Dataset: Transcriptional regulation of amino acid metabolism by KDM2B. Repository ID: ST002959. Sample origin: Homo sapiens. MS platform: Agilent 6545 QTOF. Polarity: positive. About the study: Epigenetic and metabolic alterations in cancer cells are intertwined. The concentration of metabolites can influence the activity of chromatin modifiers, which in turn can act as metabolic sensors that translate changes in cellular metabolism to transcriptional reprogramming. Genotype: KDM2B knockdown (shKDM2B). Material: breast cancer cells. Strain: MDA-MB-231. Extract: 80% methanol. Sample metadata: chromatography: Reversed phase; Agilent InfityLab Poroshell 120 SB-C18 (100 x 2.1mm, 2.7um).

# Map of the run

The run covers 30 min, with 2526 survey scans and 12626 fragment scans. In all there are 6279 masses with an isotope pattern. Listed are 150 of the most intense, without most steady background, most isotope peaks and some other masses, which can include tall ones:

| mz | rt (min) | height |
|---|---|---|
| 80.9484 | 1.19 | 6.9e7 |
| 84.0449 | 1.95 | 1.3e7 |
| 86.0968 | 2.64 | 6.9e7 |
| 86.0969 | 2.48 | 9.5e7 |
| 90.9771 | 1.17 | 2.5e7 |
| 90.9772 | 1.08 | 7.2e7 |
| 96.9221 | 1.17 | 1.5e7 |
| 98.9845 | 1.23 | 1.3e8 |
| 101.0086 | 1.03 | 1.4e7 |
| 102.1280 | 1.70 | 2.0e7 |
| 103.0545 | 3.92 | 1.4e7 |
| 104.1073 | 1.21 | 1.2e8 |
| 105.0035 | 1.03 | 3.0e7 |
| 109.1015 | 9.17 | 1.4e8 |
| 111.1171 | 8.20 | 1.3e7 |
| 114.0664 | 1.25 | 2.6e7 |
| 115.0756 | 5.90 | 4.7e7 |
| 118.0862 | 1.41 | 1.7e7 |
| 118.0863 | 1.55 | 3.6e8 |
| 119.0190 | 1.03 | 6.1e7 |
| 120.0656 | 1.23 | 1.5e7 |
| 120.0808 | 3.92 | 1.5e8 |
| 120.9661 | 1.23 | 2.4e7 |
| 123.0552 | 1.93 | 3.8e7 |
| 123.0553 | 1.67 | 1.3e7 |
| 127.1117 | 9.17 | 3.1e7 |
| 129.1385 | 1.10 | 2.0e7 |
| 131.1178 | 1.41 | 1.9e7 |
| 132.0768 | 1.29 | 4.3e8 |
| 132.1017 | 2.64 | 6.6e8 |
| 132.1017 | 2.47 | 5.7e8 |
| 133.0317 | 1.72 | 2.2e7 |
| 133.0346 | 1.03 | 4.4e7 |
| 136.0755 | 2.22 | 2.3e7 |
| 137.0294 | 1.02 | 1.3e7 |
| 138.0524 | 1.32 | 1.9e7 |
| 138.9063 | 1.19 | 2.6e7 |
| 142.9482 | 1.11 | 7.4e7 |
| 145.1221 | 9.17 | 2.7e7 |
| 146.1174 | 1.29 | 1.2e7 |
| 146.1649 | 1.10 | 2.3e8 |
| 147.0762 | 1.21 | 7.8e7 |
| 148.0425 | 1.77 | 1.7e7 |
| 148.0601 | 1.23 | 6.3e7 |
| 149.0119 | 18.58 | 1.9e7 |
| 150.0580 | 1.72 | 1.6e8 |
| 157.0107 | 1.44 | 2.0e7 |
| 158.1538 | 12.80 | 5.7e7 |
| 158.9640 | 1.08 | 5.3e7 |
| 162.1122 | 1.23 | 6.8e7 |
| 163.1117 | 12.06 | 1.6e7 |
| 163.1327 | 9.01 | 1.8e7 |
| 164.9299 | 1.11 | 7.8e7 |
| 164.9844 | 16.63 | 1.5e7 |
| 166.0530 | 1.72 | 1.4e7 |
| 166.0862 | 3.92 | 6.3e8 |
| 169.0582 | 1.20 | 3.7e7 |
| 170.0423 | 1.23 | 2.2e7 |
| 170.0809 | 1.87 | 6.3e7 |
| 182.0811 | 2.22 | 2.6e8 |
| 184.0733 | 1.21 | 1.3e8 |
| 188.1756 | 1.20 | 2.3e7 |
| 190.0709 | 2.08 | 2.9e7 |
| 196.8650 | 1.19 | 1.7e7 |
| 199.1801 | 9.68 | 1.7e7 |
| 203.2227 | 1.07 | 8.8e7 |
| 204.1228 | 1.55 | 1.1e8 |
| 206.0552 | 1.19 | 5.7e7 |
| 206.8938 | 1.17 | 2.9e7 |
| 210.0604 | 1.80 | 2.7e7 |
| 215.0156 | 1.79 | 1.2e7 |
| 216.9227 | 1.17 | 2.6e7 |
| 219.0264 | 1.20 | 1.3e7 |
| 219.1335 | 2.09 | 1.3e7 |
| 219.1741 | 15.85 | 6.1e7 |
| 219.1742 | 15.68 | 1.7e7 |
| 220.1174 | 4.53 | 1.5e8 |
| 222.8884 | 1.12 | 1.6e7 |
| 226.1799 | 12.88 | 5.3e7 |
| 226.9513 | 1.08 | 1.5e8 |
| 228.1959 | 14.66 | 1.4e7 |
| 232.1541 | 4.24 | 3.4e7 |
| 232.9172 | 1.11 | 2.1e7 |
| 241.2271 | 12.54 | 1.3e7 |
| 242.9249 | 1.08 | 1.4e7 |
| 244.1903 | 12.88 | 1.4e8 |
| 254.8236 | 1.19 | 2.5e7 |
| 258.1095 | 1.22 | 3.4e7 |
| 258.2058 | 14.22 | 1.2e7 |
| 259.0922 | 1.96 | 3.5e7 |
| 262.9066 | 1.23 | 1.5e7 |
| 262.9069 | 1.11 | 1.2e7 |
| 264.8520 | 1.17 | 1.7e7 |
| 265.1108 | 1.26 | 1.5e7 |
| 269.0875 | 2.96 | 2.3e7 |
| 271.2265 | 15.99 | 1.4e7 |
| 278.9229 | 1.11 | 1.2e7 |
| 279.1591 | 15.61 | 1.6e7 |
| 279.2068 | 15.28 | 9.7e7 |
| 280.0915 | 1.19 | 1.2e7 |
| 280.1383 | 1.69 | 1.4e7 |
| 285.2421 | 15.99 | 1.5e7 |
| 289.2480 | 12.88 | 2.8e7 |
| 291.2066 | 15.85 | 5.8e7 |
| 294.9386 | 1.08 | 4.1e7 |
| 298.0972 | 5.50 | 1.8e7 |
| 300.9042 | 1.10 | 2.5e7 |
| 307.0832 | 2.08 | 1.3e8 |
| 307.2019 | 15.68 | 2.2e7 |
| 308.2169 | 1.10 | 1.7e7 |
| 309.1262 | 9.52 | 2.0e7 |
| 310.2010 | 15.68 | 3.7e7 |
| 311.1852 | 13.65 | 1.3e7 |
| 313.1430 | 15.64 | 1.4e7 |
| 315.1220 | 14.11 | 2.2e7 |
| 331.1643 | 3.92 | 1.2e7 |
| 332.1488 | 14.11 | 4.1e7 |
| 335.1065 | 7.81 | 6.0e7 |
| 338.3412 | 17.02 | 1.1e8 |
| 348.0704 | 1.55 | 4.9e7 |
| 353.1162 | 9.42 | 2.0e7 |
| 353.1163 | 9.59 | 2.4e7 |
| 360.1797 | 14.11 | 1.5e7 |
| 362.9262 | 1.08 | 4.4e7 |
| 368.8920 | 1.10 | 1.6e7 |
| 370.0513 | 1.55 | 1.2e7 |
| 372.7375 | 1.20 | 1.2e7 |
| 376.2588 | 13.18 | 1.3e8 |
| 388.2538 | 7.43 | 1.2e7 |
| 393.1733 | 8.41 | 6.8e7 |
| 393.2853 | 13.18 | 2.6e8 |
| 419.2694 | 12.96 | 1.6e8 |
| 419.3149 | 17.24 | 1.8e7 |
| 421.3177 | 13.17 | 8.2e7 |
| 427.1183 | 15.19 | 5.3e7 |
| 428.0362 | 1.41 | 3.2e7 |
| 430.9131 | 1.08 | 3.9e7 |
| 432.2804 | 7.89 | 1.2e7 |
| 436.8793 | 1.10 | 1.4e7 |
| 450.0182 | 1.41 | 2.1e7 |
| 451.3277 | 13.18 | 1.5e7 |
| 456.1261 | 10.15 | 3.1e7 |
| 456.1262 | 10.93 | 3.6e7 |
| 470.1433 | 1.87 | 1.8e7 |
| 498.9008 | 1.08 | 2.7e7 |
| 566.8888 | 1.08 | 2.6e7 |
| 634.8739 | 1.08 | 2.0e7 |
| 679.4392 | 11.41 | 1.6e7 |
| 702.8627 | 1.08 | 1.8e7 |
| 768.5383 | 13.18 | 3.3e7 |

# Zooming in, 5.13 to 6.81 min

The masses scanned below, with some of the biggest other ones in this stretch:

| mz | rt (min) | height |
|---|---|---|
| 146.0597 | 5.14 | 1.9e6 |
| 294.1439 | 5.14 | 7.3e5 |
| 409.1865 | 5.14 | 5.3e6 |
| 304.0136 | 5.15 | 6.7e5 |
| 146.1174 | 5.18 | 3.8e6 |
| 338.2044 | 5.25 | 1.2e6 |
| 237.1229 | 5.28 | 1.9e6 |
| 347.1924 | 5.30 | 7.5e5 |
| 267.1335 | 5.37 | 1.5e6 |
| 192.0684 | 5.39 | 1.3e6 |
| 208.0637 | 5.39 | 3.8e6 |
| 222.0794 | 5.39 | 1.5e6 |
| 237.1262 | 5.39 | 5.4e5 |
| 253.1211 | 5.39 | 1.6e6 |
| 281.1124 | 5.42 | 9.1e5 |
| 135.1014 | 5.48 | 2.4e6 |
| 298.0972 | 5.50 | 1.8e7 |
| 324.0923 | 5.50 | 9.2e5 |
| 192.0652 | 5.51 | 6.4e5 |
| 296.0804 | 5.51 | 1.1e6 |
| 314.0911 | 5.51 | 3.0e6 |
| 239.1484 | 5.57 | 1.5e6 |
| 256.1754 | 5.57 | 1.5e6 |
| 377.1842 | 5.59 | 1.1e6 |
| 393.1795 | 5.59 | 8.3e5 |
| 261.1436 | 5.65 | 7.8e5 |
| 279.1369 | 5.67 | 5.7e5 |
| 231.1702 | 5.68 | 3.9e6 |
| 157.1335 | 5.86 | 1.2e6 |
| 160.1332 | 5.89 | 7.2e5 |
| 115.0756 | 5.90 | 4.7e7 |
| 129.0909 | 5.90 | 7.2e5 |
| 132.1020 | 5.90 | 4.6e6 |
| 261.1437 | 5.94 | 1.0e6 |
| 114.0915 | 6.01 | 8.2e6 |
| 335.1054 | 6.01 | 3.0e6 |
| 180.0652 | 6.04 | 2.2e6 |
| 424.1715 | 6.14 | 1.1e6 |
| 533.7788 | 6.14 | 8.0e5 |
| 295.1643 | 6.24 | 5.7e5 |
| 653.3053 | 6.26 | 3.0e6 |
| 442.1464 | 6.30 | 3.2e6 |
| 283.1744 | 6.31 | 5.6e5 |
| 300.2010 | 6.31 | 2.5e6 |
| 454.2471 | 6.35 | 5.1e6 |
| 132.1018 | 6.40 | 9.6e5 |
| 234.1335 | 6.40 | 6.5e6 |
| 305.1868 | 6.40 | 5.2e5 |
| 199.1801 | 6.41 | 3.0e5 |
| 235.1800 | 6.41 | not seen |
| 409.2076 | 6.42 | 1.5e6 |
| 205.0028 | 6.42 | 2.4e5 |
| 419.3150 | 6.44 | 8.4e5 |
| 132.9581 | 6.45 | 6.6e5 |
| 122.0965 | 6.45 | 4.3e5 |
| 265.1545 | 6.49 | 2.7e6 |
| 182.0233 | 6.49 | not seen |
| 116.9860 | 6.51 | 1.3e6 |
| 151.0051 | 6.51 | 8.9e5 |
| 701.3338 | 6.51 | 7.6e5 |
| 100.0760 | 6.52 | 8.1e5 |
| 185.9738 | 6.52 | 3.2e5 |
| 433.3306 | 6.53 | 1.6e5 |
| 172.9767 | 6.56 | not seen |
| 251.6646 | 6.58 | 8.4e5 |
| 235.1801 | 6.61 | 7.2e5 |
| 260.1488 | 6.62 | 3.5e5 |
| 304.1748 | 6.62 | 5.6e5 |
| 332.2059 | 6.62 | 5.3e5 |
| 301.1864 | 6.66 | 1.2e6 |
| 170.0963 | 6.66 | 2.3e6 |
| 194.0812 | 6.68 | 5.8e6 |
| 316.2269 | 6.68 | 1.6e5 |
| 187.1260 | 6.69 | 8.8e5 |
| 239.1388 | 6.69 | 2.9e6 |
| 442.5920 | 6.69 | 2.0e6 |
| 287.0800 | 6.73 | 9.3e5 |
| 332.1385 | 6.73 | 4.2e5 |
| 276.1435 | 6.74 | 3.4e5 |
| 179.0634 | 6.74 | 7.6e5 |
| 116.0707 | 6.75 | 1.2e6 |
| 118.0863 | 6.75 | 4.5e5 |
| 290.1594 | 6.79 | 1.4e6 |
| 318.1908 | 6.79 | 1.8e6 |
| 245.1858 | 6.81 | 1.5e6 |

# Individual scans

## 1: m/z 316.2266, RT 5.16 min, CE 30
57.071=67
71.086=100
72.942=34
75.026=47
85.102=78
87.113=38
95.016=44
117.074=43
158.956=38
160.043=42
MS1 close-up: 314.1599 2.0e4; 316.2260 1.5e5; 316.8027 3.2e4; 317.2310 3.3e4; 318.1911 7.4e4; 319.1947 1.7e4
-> Ion formula probably C20H30NO2+. Much of the strong signal is not assigned to this ion.

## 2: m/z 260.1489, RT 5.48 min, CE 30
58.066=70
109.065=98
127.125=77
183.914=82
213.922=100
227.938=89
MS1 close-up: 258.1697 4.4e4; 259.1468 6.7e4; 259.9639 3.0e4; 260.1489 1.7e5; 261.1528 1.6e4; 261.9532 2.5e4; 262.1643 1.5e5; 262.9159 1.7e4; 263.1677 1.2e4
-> Peaks explained: 109.065 C7H9O+, 58.066 C3H8N+. Ion formula probably C12H22NO5+. Much of the strong signal is not assigned to this ion.

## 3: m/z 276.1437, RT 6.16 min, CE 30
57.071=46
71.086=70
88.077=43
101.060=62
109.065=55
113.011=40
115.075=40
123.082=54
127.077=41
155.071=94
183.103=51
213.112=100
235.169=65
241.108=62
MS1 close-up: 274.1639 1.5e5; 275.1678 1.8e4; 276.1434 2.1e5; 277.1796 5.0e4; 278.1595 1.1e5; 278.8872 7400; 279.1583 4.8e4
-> Composition C12H22NO6+; not identified further. A better scan would help confirm this. Estimated probability 0.98.

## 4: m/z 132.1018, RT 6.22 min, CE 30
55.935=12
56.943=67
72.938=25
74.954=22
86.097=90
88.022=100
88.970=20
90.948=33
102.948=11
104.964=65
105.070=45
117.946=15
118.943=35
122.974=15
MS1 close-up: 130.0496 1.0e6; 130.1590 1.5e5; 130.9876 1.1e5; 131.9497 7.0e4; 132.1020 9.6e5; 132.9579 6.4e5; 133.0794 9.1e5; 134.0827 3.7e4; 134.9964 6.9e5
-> Composition C6H14NO2+; not identified further. Much of the strong signal is not assigned to this ion.

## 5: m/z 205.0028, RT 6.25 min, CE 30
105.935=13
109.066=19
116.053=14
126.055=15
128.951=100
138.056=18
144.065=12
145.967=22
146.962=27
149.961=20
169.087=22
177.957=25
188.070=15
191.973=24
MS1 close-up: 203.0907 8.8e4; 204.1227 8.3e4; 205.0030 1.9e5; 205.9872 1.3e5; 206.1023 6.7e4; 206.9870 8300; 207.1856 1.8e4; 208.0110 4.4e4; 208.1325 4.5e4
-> Reads as iron adduct ion (FeC5H11NO4+). Estimated probability 0.96.

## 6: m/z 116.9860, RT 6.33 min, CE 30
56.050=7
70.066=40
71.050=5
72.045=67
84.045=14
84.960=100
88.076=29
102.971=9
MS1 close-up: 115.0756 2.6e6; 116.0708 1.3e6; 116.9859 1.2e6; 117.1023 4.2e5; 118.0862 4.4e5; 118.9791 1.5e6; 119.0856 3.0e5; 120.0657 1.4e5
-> Losses from the precursor: CH4O to 84.960.

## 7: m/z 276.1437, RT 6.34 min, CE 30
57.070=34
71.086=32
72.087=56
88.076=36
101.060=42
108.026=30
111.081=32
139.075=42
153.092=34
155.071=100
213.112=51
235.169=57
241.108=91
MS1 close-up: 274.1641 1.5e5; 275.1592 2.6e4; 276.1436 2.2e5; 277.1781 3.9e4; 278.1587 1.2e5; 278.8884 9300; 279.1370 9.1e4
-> Assigned product ions: 241.108 C12H17O5+, 155.071 C8H11O3+, 139.075 C8H11O2+. Ion formula probably C12H22NO6+. Estimated probability 0.60.
Structure candidates for C12H18O6 [M+NH4]+, most likely first: CC(=O)C1(C)CC2(O)OC(C)(C(C)=O)OC2(C)O1, p=0.11; not listed, p=0.89

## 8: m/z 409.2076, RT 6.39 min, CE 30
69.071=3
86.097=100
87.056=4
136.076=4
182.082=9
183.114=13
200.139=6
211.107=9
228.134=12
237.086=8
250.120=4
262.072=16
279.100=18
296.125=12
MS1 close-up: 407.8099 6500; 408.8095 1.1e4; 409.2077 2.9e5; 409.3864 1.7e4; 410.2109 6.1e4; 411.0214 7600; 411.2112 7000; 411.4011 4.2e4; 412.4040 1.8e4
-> [M+H]+ of C19H28N4O6; a weak lead is Ile-Asn-Tyr, CCC(C)C(N)C(=O)NC(CC(N)=O)C(=O)NC(Cc1ccc(O)cc1)C(=O)O or something close to it. Estimated probability 0.53. Likely class: Polypeptides.
Structure candidates for C19H28N4O6 [M+H]+, most likely first: Ile-Asn-Tyr, CCC(C)C(N)C(=O)NC(CC(N)=O)C(=O)NC(Cc1ccc(O)cc1)C(=O)O, p=0.17; Leu-Asn-Tyr, CC(C)CC(N)C(=O)NC(CC(N)=O)C(=O)NC(Cc1ccc(O)cc1)C(=O)O, p=0.14; not listed, p=0.69

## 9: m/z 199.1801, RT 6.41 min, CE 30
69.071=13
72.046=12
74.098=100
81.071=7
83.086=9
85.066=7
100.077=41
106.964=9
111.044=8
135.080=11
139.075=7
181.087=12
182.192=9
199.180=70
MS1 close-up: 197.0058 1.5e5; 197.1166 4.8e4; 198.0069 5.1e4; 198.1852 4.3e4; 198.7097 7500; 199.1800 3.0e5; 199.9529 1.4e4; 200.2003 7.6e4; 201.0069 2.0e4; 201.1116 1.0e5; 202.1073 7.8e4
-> Ion formula probably C11H23N2O+. A better scan would help confirm this. Estimated probability 0.79.
Structure candidates for C11H22N2O [M+H]+, most likely first: 3-cyclohexyl-1,1-diethylurea, CCN(CC)C(=O)NC1CCCCC1, p=0.14; 1-butyl-3-cyclohexylurea, CCCCNC(=O)NC1CCCCC1, p=0.03; not listed, p=0.83

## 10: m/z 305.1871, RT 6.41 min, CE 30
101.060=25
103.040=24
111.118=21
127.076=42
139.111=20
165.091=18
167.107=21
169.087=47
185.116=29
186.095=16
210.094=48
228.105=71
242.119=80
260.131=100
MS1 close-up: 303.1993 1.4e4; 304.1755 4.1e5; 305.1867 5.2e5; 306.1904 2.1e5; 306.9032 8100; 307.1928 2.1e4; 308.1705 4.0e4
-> Losses from the precursor: C2H7N to 260.131. Small ions: 169.087 C9H13O3+, 127.076 C7H11O2+, 111.118 C8H15+, 101.060 C5H9O2+.

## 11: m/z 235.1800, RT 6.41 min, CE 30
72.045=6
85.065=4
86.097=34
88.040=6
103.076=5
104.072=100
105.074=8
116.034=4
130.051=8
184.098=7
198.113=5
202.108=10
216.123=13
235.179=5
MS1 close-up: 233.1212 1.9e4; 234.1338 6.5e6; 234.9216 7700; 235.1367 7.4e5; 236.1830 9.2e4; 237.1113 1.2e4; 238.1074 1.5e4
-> Composition C14H23N2O+; not identified further. A better scan would help confirm this. Much of the strong signal is not assigned to this ion.

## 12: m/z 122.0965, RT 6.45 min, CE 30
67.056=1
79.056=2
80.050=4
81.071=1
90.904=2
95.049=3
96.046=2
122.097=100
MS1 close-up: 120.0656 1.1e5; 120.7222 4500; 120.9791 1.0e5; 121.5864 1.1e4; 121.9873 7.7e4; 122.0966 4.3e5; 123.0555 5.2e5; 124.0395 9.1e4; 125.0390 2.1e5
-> Composition C8H12N+; not identified further. A better scan would help confirm this.

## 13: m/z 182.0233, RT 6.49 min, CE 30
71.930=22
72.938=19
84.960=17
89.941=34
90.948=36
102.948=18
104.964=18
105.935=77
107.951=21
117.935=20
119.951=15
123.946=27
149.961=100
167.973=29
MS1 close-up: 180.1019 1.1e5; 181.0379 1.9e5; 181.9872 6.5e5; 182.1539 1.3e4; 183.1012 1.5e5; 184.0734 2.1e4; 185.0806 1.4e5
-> Reads as inorganic or metal-containing ion. Estimated probability 0.80.

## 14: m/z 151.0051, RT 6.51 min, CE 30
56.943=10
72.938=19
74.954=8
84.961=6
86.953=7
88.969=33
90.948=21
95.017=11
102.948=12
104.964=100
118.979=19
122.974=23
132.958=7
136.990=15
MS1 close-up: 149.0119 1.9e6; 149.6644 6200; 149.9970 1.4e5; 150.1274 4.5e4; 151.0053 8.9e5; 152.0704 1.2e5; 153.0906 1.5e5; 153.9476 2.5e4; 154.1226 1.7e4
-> Reads as inorganic or metal-containing ion. Estimated probability 0.80.

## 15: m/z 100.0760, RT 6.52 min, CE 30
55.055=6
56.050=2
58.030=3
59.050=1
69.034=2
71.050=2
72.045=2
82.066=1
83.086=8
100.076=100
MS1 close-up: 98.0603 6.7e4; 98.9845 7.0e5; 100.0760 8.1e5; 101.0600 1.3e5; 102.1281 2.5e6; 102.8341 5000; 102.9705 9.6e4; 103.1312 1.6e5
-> Assigned ions: 69.034 C4H5O+, 55.055 C4H7+. Ion formula probably C5H10NO+. Estimated probability 0.85.

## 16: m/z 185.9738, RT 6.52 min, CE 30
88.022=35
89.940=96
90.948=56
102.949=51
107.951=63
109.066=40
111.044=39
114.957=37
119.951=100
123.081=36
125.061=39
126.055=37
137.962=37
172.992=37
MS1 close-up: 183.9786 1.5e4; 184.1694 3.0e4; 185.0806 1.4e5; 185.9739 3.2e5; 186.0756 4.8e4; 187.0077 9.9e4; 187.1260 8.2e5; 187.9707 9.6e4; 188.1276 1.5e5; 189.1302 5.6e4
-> No confident match or formula.

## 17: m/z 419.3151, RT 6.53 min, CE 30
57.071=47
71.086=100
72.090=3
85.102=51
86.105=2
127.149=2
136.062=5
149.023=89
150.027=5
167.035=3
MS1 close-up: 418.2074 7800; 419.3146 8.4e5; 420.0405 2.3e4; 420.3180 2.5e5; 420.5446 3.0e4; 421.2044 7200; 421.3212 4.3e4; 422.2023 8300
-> Small ions: 85.102 C6H13+, 71.086 C5H11+.

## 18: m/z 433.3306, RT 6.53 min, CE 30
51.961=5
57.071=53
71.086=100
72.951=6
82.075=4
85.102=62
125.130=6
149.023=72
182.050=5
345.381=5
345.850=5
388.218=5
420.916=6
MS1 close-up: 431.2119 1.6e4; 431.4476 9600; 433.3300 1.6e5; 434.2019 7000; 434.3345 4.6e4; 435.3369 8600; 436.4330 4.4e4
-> Peaks explained: 149.023 C8H5O3+, 71.086 C5H11+. Likely formula C27H44O4 ([M+H]+, ion C27H45O4+). Estimated probability 0.91.
Structure candidates for C27H44O4 [M+H]+, most likely first: CC(C)CCCCCCCOC(=O)c1ccccc1C(=O)OCCCCCCC(C)C, p=0.14; 2-O-decyl 1-O-nonyl benzene-1,2-dicarboxylate, CCCCCCCCCCOC(=O)c1ccccc1C(=O)OCCCCCCCCC, p=0.09; not listed, p=0.77

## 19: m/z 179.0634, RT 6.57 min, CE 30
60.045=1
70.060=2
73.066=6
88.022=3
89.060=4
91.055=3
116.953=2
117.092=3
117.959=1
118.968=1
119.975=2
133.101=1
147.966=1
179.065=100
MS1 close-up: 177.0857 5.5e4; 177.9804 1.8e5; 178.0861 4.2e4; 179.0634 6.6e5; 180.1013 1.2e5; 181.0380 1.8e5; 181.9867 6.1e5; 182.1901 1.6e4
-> Reads as inorganic or metal-containing ion. A better scan would help confirm this. Estimated probability 0.78.

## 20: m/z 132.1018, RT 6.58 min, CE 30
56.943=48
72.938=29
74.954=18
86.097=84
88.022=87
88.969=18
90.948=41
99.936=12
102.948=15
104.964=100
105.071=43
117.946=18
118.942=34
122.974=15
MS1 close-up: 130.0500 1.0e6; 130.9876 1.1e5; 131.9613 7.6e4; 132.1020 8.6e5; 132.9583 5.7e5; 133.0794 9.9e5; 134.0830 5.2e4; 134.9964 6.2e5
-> Composition C6H14NO2+; not identified further. Much of the strong signal is not assigned to this ion.

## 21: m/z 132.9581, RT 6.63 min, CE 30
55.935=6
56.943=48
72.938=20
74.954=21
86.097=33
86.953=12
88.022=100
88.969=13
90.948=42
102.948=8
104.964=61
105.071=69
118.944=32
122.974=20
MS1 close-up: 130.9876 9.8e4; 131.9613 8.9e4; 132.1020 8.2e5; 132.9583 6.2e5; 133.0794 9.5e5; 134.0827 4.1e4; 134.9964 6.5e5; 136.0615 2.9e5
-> Reads as inorganic or metal-containing ion. Estimated probability 0.80. The spectrum may be mixed.

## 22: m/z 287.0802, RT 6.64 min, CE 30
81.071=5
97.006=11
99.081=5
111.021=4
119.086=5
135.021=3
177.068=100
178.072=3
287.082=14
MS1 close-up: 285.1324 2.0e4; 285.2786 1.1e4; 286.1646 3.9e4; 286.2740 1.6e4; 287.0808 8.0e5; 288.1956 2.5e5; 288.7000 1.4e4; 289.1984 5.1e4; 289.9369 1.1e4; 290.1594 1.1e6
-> Fragments: 177.068 C7H14O3P+, 97.006 CH6O3P+, 81.071 C6H9+. [M+H]+ of C9H20O6P2, probably CCC1(COP(C)(=O)OC)COP(C)(=O)OC1. Estimated probability 0.78.
Structure candidates for C9H20O6P2 [M+H]+, most likely first: CCC1(COP(C)(=O)OC)COP(C)(=O)OC1, p=0.78; not listed, p=0.22

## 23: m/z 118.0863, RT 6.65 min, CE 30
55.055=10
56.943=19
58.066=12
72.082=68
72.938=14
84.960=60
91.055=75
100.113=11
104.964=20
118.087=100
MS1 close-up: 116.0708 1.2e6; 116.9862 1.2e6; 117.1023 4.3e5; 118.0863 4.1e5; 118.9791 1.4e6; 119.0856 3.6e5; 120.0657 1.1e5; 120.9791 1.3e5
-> Assigned ions: 72.082 C4H10N+, 58.066 C3H8N+, 55.055 C4H7+. Composition C5H12NO2+; not identified further. Much of the strong signal is not assigned to this ion.

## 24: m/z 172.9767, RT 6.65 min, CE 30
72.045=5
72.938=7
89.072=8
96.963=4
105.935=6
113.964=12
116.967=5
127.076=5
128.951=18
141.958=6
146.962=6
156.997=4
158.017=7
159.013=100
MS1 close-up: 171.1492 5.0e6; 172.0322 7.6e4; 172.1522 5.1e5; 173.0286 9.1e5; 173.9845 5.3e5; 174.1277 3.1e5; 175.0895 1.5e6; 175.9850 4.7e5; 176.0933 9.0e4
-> Reads as inorganic or metal-containing ion. Estimated probability 0.80.

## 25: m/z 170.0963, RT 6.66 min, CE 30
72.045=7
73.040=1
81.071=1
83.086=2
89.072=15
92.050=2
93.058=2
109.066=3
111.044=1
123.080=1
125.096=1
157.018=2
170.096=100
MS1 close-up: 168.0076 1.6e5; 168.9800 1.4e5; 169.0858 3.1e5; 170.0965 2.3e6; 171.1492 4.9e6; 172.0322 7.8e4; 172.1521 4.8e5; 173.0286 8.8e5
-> Peaks explained: 92.050 C6H6N+, 81.071 C6H9+. Composition C12H12N+; not identified further.

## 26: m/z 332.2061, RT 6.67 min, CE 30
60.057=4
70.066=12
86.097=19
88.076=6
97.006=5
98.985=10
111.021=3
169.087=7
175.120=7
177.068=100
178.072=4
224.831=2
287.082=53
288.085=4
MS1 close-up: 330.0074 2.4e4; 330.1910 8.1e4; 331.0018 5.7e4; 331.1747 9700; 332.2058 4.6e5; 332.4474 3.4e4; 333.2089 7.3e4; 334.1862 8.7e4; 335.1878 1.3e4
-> Small ions: 169.087 C9H13O3+, 88.076 C4H10NO+, 86.097 C5H12N+.

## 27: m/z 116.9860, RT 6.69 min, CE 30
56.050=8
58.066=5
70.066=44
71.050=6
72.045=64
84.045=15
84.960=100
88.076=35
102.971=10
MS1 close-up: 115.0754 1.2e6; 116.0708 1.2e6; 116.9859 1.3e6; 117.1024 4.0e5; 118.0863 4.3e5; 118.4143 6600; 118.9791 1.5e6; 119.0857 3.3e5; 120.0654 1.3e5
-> Losses from the precursor: CH4O to 84.960.

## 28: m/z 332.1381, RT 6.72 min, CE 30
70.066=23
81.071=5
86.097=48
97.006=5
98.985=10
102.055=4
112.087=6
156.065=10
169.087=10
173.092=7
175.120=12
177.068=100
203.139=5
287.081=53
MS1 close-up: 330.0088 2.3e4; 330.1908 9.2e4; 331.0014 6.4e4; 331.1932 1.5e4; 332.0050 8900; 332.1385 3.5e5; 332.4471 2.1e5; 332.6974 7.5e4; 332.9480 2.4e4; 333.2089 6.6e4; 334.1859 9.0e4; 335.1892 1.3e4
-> Formula candidates: C12H22N5O4S+ 0.22. Losses from the precursor: C2H7N to 287.081. Small ions: 169.087 C9H13O3+, 112.087 C5H10N3+, 86.097 C5H12N+, 81.071 C6H9+.

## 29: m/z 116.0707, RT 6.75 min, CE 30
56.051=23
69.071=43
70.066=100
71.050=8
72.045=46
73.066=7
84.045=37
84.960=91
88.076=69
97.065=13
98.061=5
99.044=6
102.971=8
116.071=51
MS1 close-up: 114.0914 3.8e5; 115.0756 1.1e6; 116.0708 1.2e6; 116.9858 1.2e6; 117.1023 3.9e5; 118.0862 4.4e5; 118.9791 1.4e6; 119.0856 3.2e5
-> Fragments: 88.076 C4H10NO+, 84.045 C4H6NO+, 72.045 C3H6NO+, 71.050 C4H7O+, 70.066 C4H8N+, 56.051 C3H6N+. Likely formula C5H9NO2 ([M+H]+, ion C5H10NO2+). Estimated probability 0.76.

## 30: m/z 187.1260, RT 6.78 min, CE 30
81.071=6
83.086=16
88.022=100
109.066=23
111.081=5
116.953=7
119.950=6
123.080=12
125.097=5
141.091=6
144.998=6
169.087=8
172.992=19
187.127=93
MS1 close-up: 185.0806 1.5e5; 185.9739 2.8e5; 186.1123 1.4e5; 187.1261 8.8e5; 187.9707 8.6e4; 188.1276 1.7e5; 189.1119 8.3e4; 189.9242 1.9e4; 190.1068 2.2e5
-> Fragment formulas: 88.022 C3H6NS+, 83.086 C6H11+, 81.071 C6H9+. Likely formula C9H18N2S ([M+H]+, ion C9H19N2S+). Estimated probability 0.73.
Structure candidates for C9H18N2S [M+H]+, most likely first: 3-cyclohexyl-1,1-dimethylthiourea, CN(C)C(=S)NC1CCCCC1, p=0.45; not listed, p=0.55

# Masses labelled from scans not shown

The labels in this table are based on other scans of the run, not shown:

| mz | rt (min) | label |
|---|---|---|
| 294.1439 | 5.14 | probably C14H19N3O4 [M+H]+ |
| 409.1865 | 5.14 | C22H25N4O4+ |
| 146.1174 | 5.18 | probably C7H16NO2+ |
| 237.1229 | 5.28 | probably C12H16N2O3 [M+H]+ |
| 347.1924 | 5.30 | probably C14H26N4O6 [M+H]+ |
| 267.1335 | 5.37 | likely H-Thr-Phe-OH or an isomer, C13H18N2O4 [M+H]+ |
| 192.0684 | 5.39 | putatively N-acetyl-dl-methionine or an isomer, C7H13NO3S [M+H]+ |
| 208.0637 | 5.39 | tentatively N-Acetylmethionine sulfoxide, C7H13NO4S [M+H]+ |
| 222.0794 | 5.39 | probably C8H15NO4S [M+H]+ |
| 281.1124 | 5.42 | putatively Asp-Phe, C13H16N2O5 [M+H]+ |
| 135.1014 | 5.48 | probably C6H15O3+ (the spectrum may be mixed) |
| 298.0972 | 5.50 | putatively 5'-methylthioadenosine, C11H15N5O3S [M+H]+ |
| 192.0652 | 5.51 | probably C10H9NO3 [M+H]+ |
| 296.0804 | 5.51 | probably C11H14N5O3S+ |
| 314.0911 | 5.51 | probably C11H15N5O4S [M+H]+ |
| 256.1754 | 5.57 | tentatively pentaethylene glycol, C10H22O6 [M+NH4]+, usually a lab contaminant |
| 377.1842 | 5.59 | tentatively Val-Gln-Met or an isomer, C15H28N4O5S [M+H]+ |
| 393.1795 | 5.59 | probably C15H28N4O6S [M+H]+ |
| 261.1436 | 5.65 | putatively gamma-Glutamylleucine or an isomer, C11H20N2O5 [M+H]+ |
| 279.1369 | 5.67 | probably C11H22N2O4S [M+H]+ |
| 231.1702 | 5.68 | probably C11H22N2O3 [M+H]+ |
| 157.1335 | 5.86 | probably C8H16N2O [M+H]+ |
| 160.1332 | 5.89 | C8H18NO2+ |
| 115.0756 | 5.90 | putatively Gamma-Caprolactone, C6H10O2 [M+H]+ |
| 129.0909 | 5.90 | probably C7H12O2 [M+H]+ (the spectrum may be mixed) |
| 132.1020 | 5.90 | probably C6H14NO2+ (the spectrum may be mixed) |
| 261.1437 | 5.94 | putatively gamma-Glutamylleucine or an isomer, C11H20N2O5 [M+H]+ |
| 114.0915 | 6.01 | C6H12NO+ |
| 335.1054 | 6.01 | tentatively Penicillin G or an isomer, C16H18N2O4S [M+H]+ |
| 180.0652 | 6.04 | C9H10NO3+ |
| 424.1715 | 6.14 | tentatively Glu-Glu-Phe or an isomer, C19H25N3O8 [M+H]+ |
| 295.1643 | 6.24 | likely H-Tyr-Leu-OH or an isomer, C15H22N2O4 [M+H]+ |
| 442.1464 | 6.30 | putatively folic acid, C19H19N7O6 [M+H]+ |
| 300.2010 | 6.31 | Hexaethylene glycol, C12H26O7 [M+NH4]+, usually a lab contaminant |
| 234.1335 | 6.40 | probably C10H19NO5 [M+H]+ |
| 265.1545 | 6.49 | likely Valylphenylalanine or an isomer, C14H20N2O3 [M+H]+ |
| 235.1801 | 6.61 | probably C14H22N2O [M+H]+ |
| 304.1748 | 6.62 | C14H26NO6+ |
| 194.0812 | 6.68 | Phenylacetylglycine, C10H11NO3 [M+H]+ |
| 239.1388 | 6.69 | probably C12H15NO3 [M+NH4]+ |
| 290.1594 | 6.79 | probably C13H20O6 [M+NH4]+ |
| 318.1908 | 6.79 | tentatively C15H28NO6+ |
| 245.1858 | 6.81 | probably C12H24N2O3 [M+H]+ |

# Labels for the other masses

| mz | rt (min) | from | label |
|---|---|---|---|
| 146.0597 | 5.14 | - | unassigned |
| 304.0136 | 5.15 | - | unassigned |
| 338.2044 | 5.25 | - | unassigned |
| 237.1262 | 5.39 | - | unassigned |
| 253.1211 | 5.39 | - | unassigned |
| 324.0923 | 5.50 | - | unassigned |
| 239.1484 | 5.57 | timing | probably [M+H]+ of the molecule that gives 256.1754 (tentatively pentaethylene glycol), usually a lab contaminant |
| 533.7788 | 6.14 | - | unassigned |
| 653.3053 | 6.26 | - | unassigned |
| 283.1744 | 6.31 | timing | probably [M+H]+ of the molecule that gives 300.2010 (Hexaethylene glycol), usually a lab contaminant |
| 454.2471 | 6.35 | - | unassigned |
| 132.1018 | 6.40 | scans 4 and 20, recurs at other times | probably C6H14NO2+ (the spectrum may be mixed) (perhaps background, or a peak's tail) |
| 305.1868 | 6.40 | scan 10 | unassigned |
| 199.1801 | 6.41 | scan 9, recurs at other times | tentatively C11H23N2O+ (perhaps background, or a peak's tail) |
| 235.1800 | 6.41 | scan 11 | probably C14H23N2O+ (the spectrum may be mixed) (not in the survey scan, so doubtful) |
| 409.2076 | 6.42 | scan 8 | tentatively Ile-Asn-Tyr or an isomer, C19H28N4O6 [M+H]+ |
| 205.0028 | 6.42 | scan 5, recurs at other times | probably an iron adduct ion (perhaps background, or a peak's tail) |
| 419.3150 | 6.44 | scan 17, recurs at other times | unassigned (perhaps background, or a peak's tail) |
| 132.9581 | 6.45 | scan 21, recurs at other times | probably an inorganic or metal-containing ion (perhaps background, or a peak's tail) |
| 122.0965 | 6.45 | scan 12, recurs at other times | probably C8H12N+ (perhaps background, or a peak's tail) |
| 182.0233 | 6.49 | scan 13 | probably an inorganic or metal-containing ion (not in the survey scan, so doubtful) |
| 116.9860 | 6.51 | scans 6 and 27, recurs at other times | unassigned (perhaps background, or a peak's tail) |
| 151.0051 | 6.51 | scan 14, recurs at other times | probably an inorganic or metal-containing ion (perhaps background, or a peak's tail) |
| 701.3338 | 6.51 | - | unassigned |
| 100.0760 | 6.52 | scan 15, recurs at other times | tentatively C5H10NO+ (perhaps background, or a peak's tail) |
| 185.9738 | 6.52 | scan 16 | unassigned |
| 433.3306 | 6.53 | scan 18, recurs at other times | probably C27H44O4 [M+H]+ (perhaps background, or a peak's tail) |
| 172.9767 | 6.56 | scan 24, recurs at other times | probably an inorganic or metal-containing ion (not in the survey scan, so doubtful) (perhaps background, or a peak's tail) |
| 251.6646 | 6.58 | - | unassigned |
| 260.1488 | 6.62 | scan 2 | tentatively C12H22NO5+ (the spectrum may be mixed) |
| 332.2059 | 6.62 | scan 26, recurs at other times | unassigned (perhaps background, or a peak's tail) |
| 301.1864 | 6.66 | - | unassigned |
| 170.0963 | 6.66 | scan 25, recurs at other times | probably C12H12N+ (perhaps background, or a peak's tail) |
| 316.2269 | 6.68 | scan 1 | tentatively C20H30NO2+ (the spectrum may be mixed) |
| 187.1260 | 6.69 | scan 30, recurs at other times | probably C9H18N2S [M+H]+ (perhaps background, or a peak's tail) |
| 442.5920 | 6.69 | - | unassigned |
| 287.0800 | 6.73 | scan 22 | likely CCC1(COP(C)(=O)OC)COP(C)(=O)OC1, C9H20O6P2 [M+H]+, usually a lab contaminant |
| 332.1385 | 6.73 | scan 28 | unassigned |
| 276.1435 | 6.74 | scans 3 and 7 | probably C12H22NO6+ |
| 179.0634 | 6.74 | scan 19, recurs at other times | probably an inorganic or metal-containing ion (perhaps background, or a peak's tail) |
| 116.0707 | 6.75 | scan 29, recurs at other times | probably C5H9NO2 [M+H]+ (perhaps background, or a peak's tail) |
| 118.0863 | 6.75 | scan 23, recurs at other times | probably C5H12NO2+ (the spectrum may be mixed) (perhaps background, or a peak's tail) |

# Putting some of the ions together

- At 5.57 min, 2 masses probably come from one molecule, tentatively pentaethylene glycol (C10H22O6), usually a lab contaminant: 256.1754 [M+NH4]+ and 239.1484 [M+H]+.
- At 6.31 min, 2 masses probably come from one molecule, Hexaethylene glycol (C12H26O7), usually a lab contaminant: 300.2010 [M+NH4]+ and 283.1744 [M+H]+.